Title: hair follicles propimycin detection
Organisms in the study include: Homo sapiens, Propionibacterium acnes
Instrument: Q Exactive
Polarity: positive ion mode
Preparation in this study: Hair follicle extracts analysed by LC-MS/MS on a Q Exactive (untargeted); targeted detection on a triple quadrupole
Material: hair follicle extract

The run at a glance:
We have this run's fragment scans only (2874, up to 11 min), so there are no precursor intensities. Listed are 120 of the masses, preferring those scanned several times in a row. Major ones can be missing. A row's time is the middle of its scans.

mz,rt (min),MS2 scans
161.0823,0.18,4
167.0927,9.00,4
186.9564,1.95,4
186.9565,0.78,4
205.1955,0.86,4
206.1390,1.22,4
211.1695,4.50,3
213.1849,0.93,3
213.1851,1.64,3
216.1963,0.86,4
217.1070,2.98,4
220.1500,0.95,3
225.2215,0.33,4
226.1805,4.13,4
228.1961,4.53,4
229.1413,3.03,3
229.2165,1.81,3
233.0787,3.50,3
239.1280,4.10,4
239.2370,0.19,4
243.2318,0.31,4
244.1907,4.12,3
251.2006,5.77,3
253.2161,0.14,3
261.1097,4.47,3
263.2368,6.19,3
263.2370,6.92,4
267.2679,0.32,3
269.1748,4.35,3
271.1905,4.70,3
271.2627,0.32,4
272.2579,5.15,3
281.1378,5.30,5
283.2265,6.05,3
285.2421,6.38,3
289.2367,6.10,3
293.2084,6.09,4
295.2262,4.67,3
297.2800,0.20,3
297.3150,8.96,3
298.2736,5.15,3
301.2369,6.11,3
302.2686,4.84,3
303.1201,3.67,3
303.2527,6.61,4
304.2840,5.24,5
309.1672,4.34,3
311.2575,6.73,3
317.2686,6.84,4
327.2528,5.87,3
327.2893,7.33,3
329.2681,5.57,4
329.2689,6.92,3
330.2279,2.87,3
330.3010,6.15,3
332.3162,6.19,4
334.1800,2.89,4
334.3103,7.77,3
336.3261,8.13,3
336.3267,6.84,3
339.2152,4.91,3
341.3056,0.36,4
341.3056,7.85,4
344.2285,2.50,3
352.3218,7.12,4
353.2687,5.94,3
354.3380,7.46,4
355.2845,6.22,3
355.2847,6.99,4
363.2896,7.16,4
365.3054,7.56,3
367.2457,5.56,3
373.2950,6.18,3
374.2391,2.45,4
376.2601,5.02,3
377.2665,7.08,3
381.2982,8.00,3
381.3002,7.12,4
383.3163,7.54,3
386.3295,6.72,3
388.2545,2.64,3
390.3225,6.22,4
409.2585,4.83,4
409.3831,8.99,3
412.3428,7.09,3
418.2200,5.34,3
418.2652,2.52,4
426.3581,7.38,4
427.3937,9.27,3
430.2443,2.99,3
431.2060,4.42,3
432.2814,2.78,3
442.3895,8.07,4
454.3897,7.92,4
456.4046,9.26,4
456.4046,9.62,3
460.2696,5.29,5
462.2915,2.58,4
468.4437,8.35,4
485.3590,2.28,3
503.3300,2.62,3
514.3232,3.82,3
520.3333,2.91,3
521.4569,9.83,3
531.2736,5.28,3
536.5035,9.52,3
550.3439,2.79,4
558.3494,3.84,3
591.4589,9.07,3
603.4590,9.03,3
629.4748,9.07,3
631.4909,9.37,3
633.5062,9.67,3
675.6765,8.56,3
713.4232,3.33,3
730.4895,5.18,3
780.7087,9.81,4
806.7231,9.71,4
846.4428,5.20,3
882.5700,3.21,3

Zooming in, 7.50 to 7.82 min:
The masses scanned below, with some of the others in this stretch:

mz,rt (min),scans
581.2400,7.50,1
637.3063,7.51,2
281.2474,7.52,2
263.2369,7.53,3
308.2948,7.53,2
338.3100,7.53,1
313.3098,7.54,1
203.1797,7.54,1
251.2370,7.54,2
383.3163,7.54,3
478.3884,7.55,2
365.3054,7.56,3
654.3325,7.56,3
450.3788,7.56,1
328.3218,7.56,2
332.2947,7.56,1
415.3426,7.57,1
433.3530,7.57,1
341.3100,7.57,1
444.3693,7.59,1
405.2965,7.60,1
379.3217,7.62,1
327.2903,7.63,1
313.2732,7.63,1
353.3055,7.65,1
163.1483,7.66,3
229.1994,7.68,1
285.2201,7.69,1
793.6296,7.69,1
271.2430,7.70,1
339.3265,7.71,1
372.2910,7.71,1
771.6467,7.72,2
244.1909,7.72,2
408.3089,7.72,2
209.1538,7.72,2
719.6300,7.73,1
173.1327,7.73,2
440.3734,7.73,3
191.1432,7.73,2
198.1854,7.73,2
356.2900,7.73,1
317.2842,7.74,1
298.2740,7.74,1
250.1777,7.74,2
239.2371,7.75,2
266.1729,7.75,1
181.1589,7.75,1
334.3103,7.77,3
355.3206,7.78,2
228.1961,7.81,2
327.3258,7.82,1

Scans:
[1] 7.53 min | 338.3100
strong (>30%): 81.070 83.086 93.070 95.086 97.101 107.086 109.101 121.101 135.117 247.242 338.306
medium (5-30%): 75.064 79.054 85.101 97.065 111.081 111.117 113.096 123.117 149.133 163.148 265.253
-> Fragments with one fitting formula: 111.117 C8H15+, 109.101 C8H13+, 107.086 C8H11+, 97.101 C7H13+, 95.086 C7H11+, 93.070 C7H9+, 85.101 C6H13+, 83.086 C6H11+, 81.070 C6H9+, 79.054 C6H7+.

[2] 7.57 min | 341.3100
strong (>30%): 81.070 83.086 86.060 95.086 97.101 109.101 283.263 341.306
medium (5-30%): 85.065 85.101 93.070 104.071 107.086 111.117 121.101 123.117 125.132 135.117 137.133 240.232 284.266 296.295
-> Fragments with one fitting formula: 137.133 C10H17+, 125.132 C9H17+, 111.117 C8H15+, 109.101 C8H13+, 107.086 C8H11+, 104.071 C4H10NO2+, 97.101 C7H13+, 95.086 C7H11+, 93.070 C7H9+, 86.060 C4H8NO+, 85.101 C6H13+, 85.065 C5H9O+, 83.086 C6H11+, 81.070 C6H9+.

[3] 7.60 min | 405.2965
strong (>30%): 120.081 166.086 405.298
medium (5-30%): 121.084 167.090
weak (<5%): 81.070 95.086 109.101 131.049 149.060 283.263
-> Tentative formulas, best first: C20H41N2O6+ 0.29. Fragments with one fitting formula: 120.081 C8H10N+. Possible markers: 120.081 (phenylalanine immonium).

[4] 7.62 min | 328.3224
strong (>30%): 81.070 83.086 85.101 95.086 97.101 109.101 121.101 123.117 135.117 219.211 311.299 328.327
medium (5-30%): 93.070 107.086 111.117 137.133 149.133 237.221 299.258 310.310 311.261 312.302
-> Fragments with one fitting formula: 111.117 C8H15+, 109.101 C8H13+, 107.086 C8H11+, 97.101 C7H13+, 95.086 C7H11+, 93.070 C7H9+, 85.101 C6H13+, 83.086 C6H11+, 81.070 C6H9+.

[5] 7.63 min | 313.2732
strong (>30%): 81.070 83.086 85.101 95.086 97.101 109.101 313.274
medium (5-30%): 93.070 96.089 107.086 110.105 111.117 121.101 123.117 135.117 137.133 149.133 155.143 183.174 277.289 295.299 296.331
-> Tentatively the lipid MG 16:0 (C19H38O4, [M+H-H2O]+). (p = 0.51).
Assigned peaks: m/z 81.070 C6H9+; m/z 83.086 C6H11+; m/z 85.101 C6H13+; m/z 93.070 C7H9+; m/z 95.086 C7H11+; m/z 97.101 C7H13+; m/z 107.086 C8H11+; m/z 109.101 C8H13+; m/z 111.117 C8H15+; m/z 137.133 C10H17+ (C9H20O3 lost); m/z 155.143 C10H19O+ (C9H18O2 lost); m/z 183.174 C12H23O+ (C7H14O2 lost); m/z 313.274 C19H37O3+ (precursor)

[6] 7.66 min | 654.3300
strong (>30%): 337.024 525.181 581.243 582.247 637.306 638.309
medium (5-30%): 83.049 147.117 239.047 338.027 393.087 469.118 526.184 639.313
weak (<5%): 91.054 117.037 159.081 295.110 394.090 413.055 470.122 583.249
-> [M+NH4]+ of C33H50O8P2; best candidate, uncertain: CC(C)(C)c1ccc(OP2(=O)OCC3(CO2)COP(=O)(Oc2ccc(C(C)(C)C)cc2C(C)(C)C)OC3)c(C(C)(C)C)c1. (p = 0.63).
Assigned peaks: m/z 83.049 C5H7O+; m/z 147.117 C11H15+; m/z 239.047 C11H12O4P+; m/z 337.024 C11H15O8P2+; m/z 393.087 C15H23O8P2+; m/z 469.118 C21H27O8P2+ (C12H27N lost); m/z 525.181 C25H35O8P2+ (C8H19N lost); m/z 581.243 C29H43O8P2+ (C4H11N lost); m/z 637.306 C33H51O8P2+ (NH3 lost)
Possible structures for C33H50O8P2 [M+NH4]+ (probability): CC(C)(C)c1ccc(OP2(=O)OCC3(CO2)COP(=O)(Oc2ccc(C(C)(C)C)cc2C(C)(C)C)OC3)c(C(C)(C)C)c1, p=0.63; something else, p=0.37

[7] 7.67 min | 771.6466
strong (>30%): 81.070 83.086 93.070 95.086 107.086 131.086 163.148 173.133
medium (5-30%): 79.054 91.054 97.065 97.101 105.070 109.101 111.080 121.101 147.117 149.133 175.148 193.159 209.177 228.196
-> Tentative composition C47H88NaO6+.
Assigned peaks: m/z 79.054 C6H7+; m/z 81.070 C6H9+; m/z 83.086 C6H11+; m/z 91.054 C7H7+; m/z 93.070 C7H9+; m/z 95.086 C7H11+; m/z 97.065 C6H9O+; m/z 97.101 C7H13+; m/z 105.070 C8H9+; m/z 107.086 C8H11+; m/z 109.101 C8H13+; m/z 111.080 C7H11O+; m/z 131.086 C10H11+; m/z 147.117 C11H15+; m/z 163.148 C12H19+; m/z 173.133 C13H17+; m/z 175.148 C13H19+; m/z 193.159 C13H21O+

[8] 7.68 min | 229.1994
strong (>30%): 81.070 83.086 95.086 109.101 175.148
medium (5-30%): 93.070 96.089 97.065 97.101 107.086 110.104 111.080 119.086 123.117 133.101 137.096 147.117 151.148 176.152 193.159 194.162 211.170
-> Composition C13H26NO2+; not identified further. (p = 0.98) Likely class: Fatty Acyls. What was isolated is the M+1 isotope of that ion.

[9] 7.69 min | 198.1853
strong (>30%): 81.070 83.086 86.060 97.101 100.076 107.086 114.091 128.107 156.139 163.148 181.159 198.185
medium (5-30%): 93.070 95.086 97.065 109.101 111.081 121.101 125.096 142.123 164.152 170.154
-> Composition C12H24NO+; not identified further. May be an in-source fragment. (p = 1.00).
Assigned peaks: m/z 81.070 C6H9+ (C6H15NO lost); m/z 83.086 C6H11+ (C6H13NO lost); m/z 86.060 C4H8NO+ (C8H16 lost); m/z 93.070 C7H9+; m/z 95.086 C7H11+ (C5H13NO lost); m/z 97.065 C6H9O+ (C6H15N lost); m/z 97.101 C7H13+ (C5H11NO lost); m/z 100.076 C5H10NO+ (C7H14 lost); m/z 107.086 C8H11+; m/z 109.101 C8H13+ (C4H11NO lost); m/z 111.081 C7H11O+ (C5H13N lost); m/z 114.091 C6H12NO+ (C6H12 lost); m/z 125.096 C8H13O+ (C4H11N lost); m/z 128.107 C7H14NO+ (C5H10 lost); m/z 142.123 C8H16NO+ (C4H8 lost); m/z 156.139 C9H18NO+ (C3H6 lost); m/z 163.148 C12H19+ (H2O + NH3 lost); m/z 170.154 C10H20NO+ (C2H4 lost); m/z 181.159 C12H21O+ (NH3 lost); m/z 198.185 C12H24NO+ (precursor)

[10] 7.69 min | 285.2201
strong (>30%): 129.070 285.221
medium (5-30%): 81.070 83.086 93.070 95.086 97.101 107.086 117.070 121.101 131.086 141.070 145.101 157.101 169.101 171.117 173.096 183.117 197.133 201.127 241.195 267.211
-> Tentative composition C18H30NaO+. This ion alone may not settle the call.

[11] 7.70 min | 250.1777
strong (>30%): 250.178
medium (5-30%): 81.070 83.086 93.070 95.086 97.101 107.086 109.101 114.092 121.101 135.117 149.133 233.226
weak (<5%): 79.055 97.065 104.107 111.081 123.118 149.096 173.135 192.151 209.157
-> Tentatively 13-aminotridec-8-enoic acid, NCCCCC=CCCCCCCC(=O)O or a related isomer (C13H25NO2, [M+Na]+). This ion alone may not settle the call. (p = 0.60).
Assigned peaks: m/z 79.055 C6H7+; m/z 81.070 C6H9+ (C7H16NNaO2 lost); m/z 83.086 C6H11+ (C7H14NNaO2 lost); m/z 93.070 C7H9+; m/z 95.086 C7H11+ (C6H14NNaO2 lost); m/z 97.065 C6H9O+ (C7H16NNaO lost); m/z 97.101 C7H13+ (C6H12NNaO2 lost); m/z 104.107 C5H14NO+ (C8H11NaO lost); m/z 107.086 C8H11+; m/z 109.101 C8H13+ (C5H12NNaO2 lost); m/z 111.081 C7H11O+ (C6H14NNaO lost); m/z 114.092 C6H12NO+ (C7H13NaO lost); m/z 149.096 C10H13O+; m/z 192.151 C13H20O+•; m/z 250.178 C13H25NNaO2+ (precursor)

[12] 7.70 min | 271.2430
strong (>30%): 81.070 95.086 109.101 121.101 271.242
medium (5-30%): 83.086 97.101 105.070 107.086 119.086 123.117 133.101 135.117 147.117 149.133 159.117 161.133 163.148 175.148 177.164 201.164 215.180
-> Composition C20H31+; not identified further. (p = 1.00).
Assigned peaks: m/z 81.070 C6H9+ (C14H22 lost); m/z 83.086 C6H11+ (C14H20 lost); m/z 95.086 C7H11+ (C13H20 lost); m/z 97.101 C7H13+ (C13H18 lost); m/z 105.070 C8H9+ (C12H22 lost); m/z 107.086 C8H11+ (C12H20 lost); m/z 109.101 C8H13+ (C12H18 lost); m/z 119.086 C9H11+ (C11H20 lost); m/z 133.101 C10H13+ (C10H18 lost); m/z 147.117 C11H15+ (C9H16 lost); m/z 159.117 C12H15+ (C8H16 lost); m/z 161.133 C12H17+ (C8H14 lost); m/z 163.148 C12H19+ (C8H12 lost); m/z 175.148 C13H19+ (C7H12 lost); m/z 177.164 C13H21+ (C7H10 lost); m/z 201.164 C15H21+ (C5H10 lost); m/z 215.180 C16H23+ (C4H8 lost); m/z 271.242 C20H31+ (precursor)

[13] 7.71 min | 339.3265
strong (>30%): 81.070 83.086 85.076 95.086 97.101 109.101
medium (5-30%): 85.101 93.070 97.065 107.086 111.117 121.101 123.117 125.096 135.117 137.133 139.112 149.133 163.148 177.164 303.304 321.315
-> Ion C22H43O2+, likely [M+H]+ of C22H42O2; structure open. (p = 0.74).
Assigned peaks: m/z 81.070 C6H9+; m/z 83.086 C6H11+; m/z 85.101 C6H13+; m/z 93.070 C7H9+; m/z 95.086 C7H11+; m/z 97.065 C6H9O+; m/z 97.101 C7H13+; m/z 107.086 C8H11+; m/z 109.101 C8H13+; m/z 111.117 C8H15+; m/z 125.096 C8H13O+; m/z 137.133 C10H17+; m/z 139.112 C9H15O+; m/z 163.148 C12H19+; m/z 177.164 C13H21+; m/z 303.304 C22H39+ (2 H2O lost); m/z 321.315 C22H41O+ (H2O lost)

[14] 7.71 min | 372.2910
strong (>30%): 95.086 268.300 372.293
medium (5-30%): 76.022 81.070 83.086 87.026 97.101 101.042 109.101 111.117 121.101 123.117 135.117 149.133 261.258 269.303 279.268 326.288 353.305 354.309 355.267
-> Tentative formulas, best first: C21H42NO2S+ 0.60; C24H38NO2+ 0.40. The first would be C21H41NO2S as [M+H]+. Assuming C21H42NO2S+: assigned ions: 355.267 C21H39O2S+, 326.288 C20H40NS+, 279.268 C19H35O+, 268.300 C18H38N+, 261.258 C19H33+, 111.117 C8H15+, 109.101 C8H13+, 101.042 C5H9S+, 97.101 C7H13+, 95.086 C7H11+, 87.026 C4H7S+, 83.086 C6H11+, 81.070 C6H9+, 76.022 C2H6NS+.

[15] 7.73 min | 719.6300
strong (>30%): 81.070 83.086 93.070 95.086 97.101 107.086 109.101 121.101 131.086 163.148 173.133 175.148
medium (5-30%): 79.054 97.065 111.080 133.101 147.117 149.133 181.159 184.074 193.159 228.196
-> Tentative formulas, best first: C44H83N2O5+ 0.34; C49H83O3+ 0.13. Fragments with one fitting formula: 173.133 C13H17+, 163.148 C12H19+, 147.117 C11H15+, 133.101 C10H13+, 131.086 C10H11+, 109.101 C8H13+, 107.086 C8H11+, 97.101 C7H13+, 95.086 C7H11+, 93.070 C7H9+, 83.086 C6H11+, 81.070 C6H9+, 79.054 C6H7+.

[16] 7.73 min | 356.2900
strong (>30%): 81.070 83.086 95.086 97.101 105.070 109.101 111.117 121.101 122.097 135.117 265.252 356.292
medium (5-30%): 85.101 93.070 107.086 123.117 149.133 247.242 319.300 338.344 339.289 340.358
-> Tentative formulas, best first: C19H38N3O3+ 0.25. Fragments with one fitting formula: 122.097 C8H12N+, 111.117 C8H15+, 109.101 C8H13+, 107.086 C8H11+, 105.070 C8H9+, 97.101 C7H13+, 95.086 C7H11+, 93.070 C7H9+, 85.101 C6H13+, 83.086 C6H11+, 81.070 C6H9+.

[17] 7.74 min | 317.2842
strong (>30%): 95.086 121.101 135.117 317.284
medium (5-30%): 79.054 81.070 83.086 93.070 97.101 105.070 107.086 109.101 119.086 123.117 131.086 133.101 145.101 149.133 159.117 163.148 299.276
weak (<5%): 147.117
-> Composition C22H37O+; not identified further. (p = 1.00).
Assigned peaks: m/z 79.054 C6H7+; m/z 81.070 C6H9+; m/z 83.086 C6H11+; m/z 93.070 C7H9+; m/z 95.086 C7H11+; m/z 97.101 C7H13+; m/z 105.070 C8H9+; m/z 107.086 C8H11+; m/z 109.101 C8H13+; m/z 119.086 C9H11+ (C13H26O lost); m/z 131.086 C10H11+ (C12H26O lost); m/z 133.101 C10H13+ (C12H24O lost); m/z 145.101 C11H13+ (C11H24O lost); m/z 147.117 C11H15+ (C11H22O lost); m/z 159.117 C12H15+ (C10H22O lost); m/z 163.148 C12H19+ (C10H18O lost); m/z 317.284 C22H37O+ (precursor)

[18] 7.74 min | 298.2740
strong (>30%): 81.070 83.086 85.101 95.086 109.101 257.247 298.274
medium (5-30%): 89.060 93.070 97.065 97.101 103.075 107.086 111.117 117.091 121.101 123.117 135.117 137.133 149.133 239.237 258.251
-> Composition C18H36NO2+; not identified further. (p = 1.00).
Assigned peaks: m/z 81.070 C6H9+; m/z 83.086 C6H11+; m/z 85.101 C6H13+; m/z 93.070 C7H9+; m/z 95.086 C7H11+; m/z 97.065 C6H9O+; m/z 97.101 C7H13+; m/z 103.075 C5H11O2+ (C13H25N lost); m/z 107.086 C8H11+; m/z 109.101 C8H13+ (C10H23NO2 lost); m/z 111.117 C8H15+ (C10H21NO2 lost); m/z 117.091 C6H13O2+ (C12H23N lost); m/z 137.133 C10H17+ (C8H19NO2 lost); m/z 239.237 C16H31O+ (C2H5NO lost); m/z 257.247 C16H33O2+ (C2H3N lost); m/z 298.274 C18H36NO2+ (precursor)

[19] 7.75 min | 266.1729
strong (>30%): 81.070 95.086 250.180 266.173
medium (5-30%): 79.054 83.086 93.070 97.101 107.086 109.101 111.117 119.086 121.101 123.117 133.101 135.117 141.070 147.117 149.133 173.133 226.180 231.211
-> Tentative composition C13H25NNaO3+. (p = 0.54).
Assigned peaks: m/z 79.054 C6H7+; m/z 81.070 C6H9+ (C7H16NNaO3 lost); m/z 83.086 C6H11+ (C7H14NNaO3 lost); m/z 93.070 C7H9+; m/z 95.086 C7H11+ (C6H14NNaO3 lost); m/z 97.101 C7H13+ (C6H12NNaO3 lost); m/z 107.086 C8H11+; m/z 109.101 C8H13+ (C5H12NNaO3 lost); m/z 111.117 C8H15+ (C5H10NNaO3 lost); m/z 119.086 C9H11+; m/z 133.101 C10H13+; m/z 147.117 C11H15+; m/z 173.133 C13H17+; m/z 226.180 C13H24NO2+ (HNaO lost); m/z 266.173 C13H25NNaO3+ (precursor)

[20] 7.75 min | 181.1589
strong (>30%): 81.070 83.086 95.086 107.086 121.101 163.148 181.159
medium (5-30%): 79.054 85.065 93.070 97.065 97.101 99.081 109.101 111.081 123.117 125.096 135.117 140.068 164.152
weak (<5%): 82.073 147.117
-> Composition C12H21O+; not identified further. (p = 1.00).
Assigned peaks: m/z 79.054 C6H7+ (C6H14O lost); m/z 81.070 C6H9+ (C6H12O lost); m/z 83.086 C6H11+ (C6H10O lost); m/z 85.065 C5H9O+ (C7H12 lost); m/z 93.070 C7H9+ (C5H12O lost); m/z 95.086 C7H11+ (C5H10O lost); m/z 97.065 C6H9O+ (C6H12 lost); m/z 97.101 C7H13+ (C5H8O lost); m/z 99.081 C6H11O+ (C6H10 lost); m/z 107.086 C8H11+ (C4H10O lost); m/z 109.101 C8H13+ (C4H8O lost); m/z 111.081 C7H11O+ (C5H10 lost); m/z 125.096 C8H13O+ (C4H8 lost); m/z 147.117 C11H15+; m/z 163.148 C12H19+ (H2O lost); m/z 181.159 C12H21O+ (precursor)

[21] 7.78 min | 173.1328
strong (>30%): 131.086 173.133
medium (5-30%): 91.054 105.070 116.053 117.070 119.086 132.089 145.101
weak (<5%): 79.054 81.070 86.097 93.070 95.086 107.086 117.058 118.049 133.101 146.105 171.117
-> Composition C13H17+; not identified further. (p = 0.98).
Assigned peaks: m/z 79.054 C6H7+ (C7H10 lost); m/z 81.070 C6H9+ (C7H8 lost); m/z 91.054 C7H7+ (C6H10 lost); m/z 93.070 C7H9+ (C6H8 lost); m/z 95.086 C7H11+ (C6H6 lost); m/z 105.070 C8H9+ (C5H8 lost); m/z 117.070 C9H9+ (C4H8 lost); m/z 119.086 C9H11+ (C4H6 lost); m/z 131.086 C10H11+ (C3H6 lost); m/z 145.101 C11H13+ (C2H4 lost); m/z 173.133 C13H17+ (precursor)

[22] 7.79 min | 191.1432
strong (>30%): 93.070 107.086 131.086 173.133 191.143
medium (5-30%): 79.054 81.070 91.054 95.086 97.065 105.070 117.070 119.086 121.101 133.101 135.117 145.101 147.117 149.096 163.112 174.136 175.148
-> Composition C13H19O+; not identified further. (p = 1.00).
Assigned peaks: m/z 79.054 C6H7+ (C7H12O lost); m/z 81.070 C6H9+ (C7H10O lost); m/z 91.054 C7H7+ (C6H12O lost); m/z 93.070 C7H9+ (C6H10O lost); m/z 95.086 C7H11+ (C6H8O lost); m/z 97.065 C6H9O+ (C7H10 lost); m/z 105.070 C8H9+ (C5H10O lost); m/z 107.086 C8H11+ (C5H8O lost); m/z 117.070 C9H9+ (C4H10O lost); m/z 119.086 C9H11+ (C4H8O lost); m/z 131.086 C10H11+ (C3H8O lost); m/z 133.101 C10H13+ (C3H6O lost); m/z 145.101 C11H13+ (C2H6O lost); m/z 147.117 C11H15+ (C2H4O lost); m/z 149.096 C10H13O+ (C3H6 lost); m/z 163.112 C11H15O+ (C2H4 lost); m/z 173.133 C13H17+ (H2O lost); m/z 191.143 C13H19O+ (precursor)

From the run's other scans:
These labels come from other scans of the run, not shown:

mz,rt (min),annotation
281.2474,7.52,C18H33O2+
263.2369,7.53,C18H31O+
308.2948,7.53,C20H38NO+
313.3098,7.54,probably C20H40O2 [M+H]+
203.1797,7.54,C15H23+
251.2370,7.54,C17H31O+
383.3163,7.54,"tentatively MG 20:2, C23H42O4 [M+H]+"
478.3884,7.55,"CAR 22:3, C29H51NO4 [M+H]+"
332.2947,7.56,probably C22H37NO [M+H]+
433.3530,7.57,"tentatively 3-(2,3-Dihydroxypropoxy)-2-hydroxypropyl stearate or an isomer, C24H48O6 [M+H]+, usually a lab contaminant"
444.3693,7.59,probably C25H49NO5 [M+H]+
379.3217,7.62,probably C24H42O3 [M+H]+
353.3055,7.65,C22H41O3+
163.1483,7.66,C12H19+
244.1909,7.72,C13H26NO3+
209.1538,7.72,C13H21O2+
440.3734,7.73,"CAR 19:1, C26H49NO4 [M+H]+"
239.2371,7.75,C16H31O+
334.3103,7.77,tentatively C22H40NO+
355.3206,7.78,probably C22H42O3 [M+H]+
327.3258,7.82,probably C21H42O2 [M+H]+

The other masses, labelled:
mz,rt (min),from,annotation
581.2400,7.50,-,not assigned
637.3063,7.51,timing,"probably [M+H]+ of the molecule that gives 654.3325 (C33H50O8P2), usually a lab contaminant"
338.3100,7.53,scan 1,not assigned
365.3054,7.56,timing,probably [M+H-H2O]+ of the molecule that gives 383.3163 (tentatively MG 20:2)
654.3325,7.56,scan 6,"tentatively CC(C)(C)c1ccc(OP2(=O)OCC3(CO2)COP(=O)(Oc2ccc(C(C)(C)C)cc2C(C)(C)C)OC3)c(C(C)(C)C)c1, C33H50O8P2 [M+NH4]+, usually a lab contaminant"
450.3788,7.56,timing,"probably [M+NH4]+ of the molecule that gives 433.3530 (C24H48O6), usually a lab contaminant"
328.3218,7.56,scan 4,not assigned
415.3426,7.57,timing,"probably [M+H-H2O]+ of the molecule that gives 433.3530 (C24H48O6), usually a lab contaminant"
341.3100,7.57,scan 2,not assigned
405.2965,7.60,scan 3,not assigned
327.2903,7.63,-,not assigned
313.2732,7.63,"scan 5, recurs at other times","tentatively MG 16:0, C19H38O4 [M+H-H2O]+ (perhaps background, or a peak's tail)"
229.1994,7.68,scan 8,perhaps an isotope peak of C13H26NO2+
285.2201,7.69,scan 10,tentatively C18H30NaO+
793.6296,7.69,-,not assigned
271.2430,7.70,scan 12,C20H31+
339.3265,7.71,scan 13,probably C22H42O2 [M+H]+
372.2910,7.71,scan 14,not assigned
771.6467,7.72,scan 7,tentatively C47H88NaO6+
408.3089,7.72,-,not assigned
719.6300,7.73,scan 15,not assigned
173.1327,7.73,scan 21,C13H17+
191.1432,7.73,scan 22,C13H19O+
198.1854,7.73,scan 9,C12H24NO+
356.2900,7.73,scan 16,not assigned
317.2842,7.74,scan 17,C22H37O+
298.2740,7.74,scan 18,C18H36NO2+
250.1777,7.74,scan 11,"tentatively 13-aminotridec-8-enoic acid or an isomer, C13H25NO2 [M+Na]+"
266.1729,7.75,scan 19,tentatively C13H25NNaO3+
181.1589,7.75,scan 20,C12H21O+
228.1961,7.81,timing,probably [M+H]+ of the molecule that gives 250.1777 (tentatively 13-aminotridec-8-enoic acid or an isomer)

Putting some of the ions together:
- At 7.54 min, 2 masses probably come from one molecule, tentatively MG 20:2 (C23H42O4): 383.3163 [M+H]+ and 365.3054 [M+H-H2O]+.
- At 7.56 min, 2 masses probably come from one molecule, tentatively CC(C)(C)c1ccc(OP2(=O)OCC3(CO2)COP(=O)(Oc2ccc(C(C)(C)C)cc2C(C)(C)C)OC3)c(C(C)(C)C)c1 (C33H50O8P2), usually a lab contaminant: 654.3325 [M+NH4]+ and 637.3063 [M+H]+.
- At 7.57 min, 3 masses probably come from one molecule, tentatively 3-(2,3-Dihydroxypropoxy)-2-hydroxypropyl stearate or an isomer (C24H48O6), usually a lab contaminant: 433.3530 [M+H]+, 450.3788 [M+NH4]+ and 415.3426 [M+H-H2O]+.
- At 7.74 min, 2 masses probably come from one molecule, tentatively 13-aminotridec-8-enoic acid or an isomer (C13H25NO2): 250.1777 [M+Na]+ and 228.1961 [M+H]+.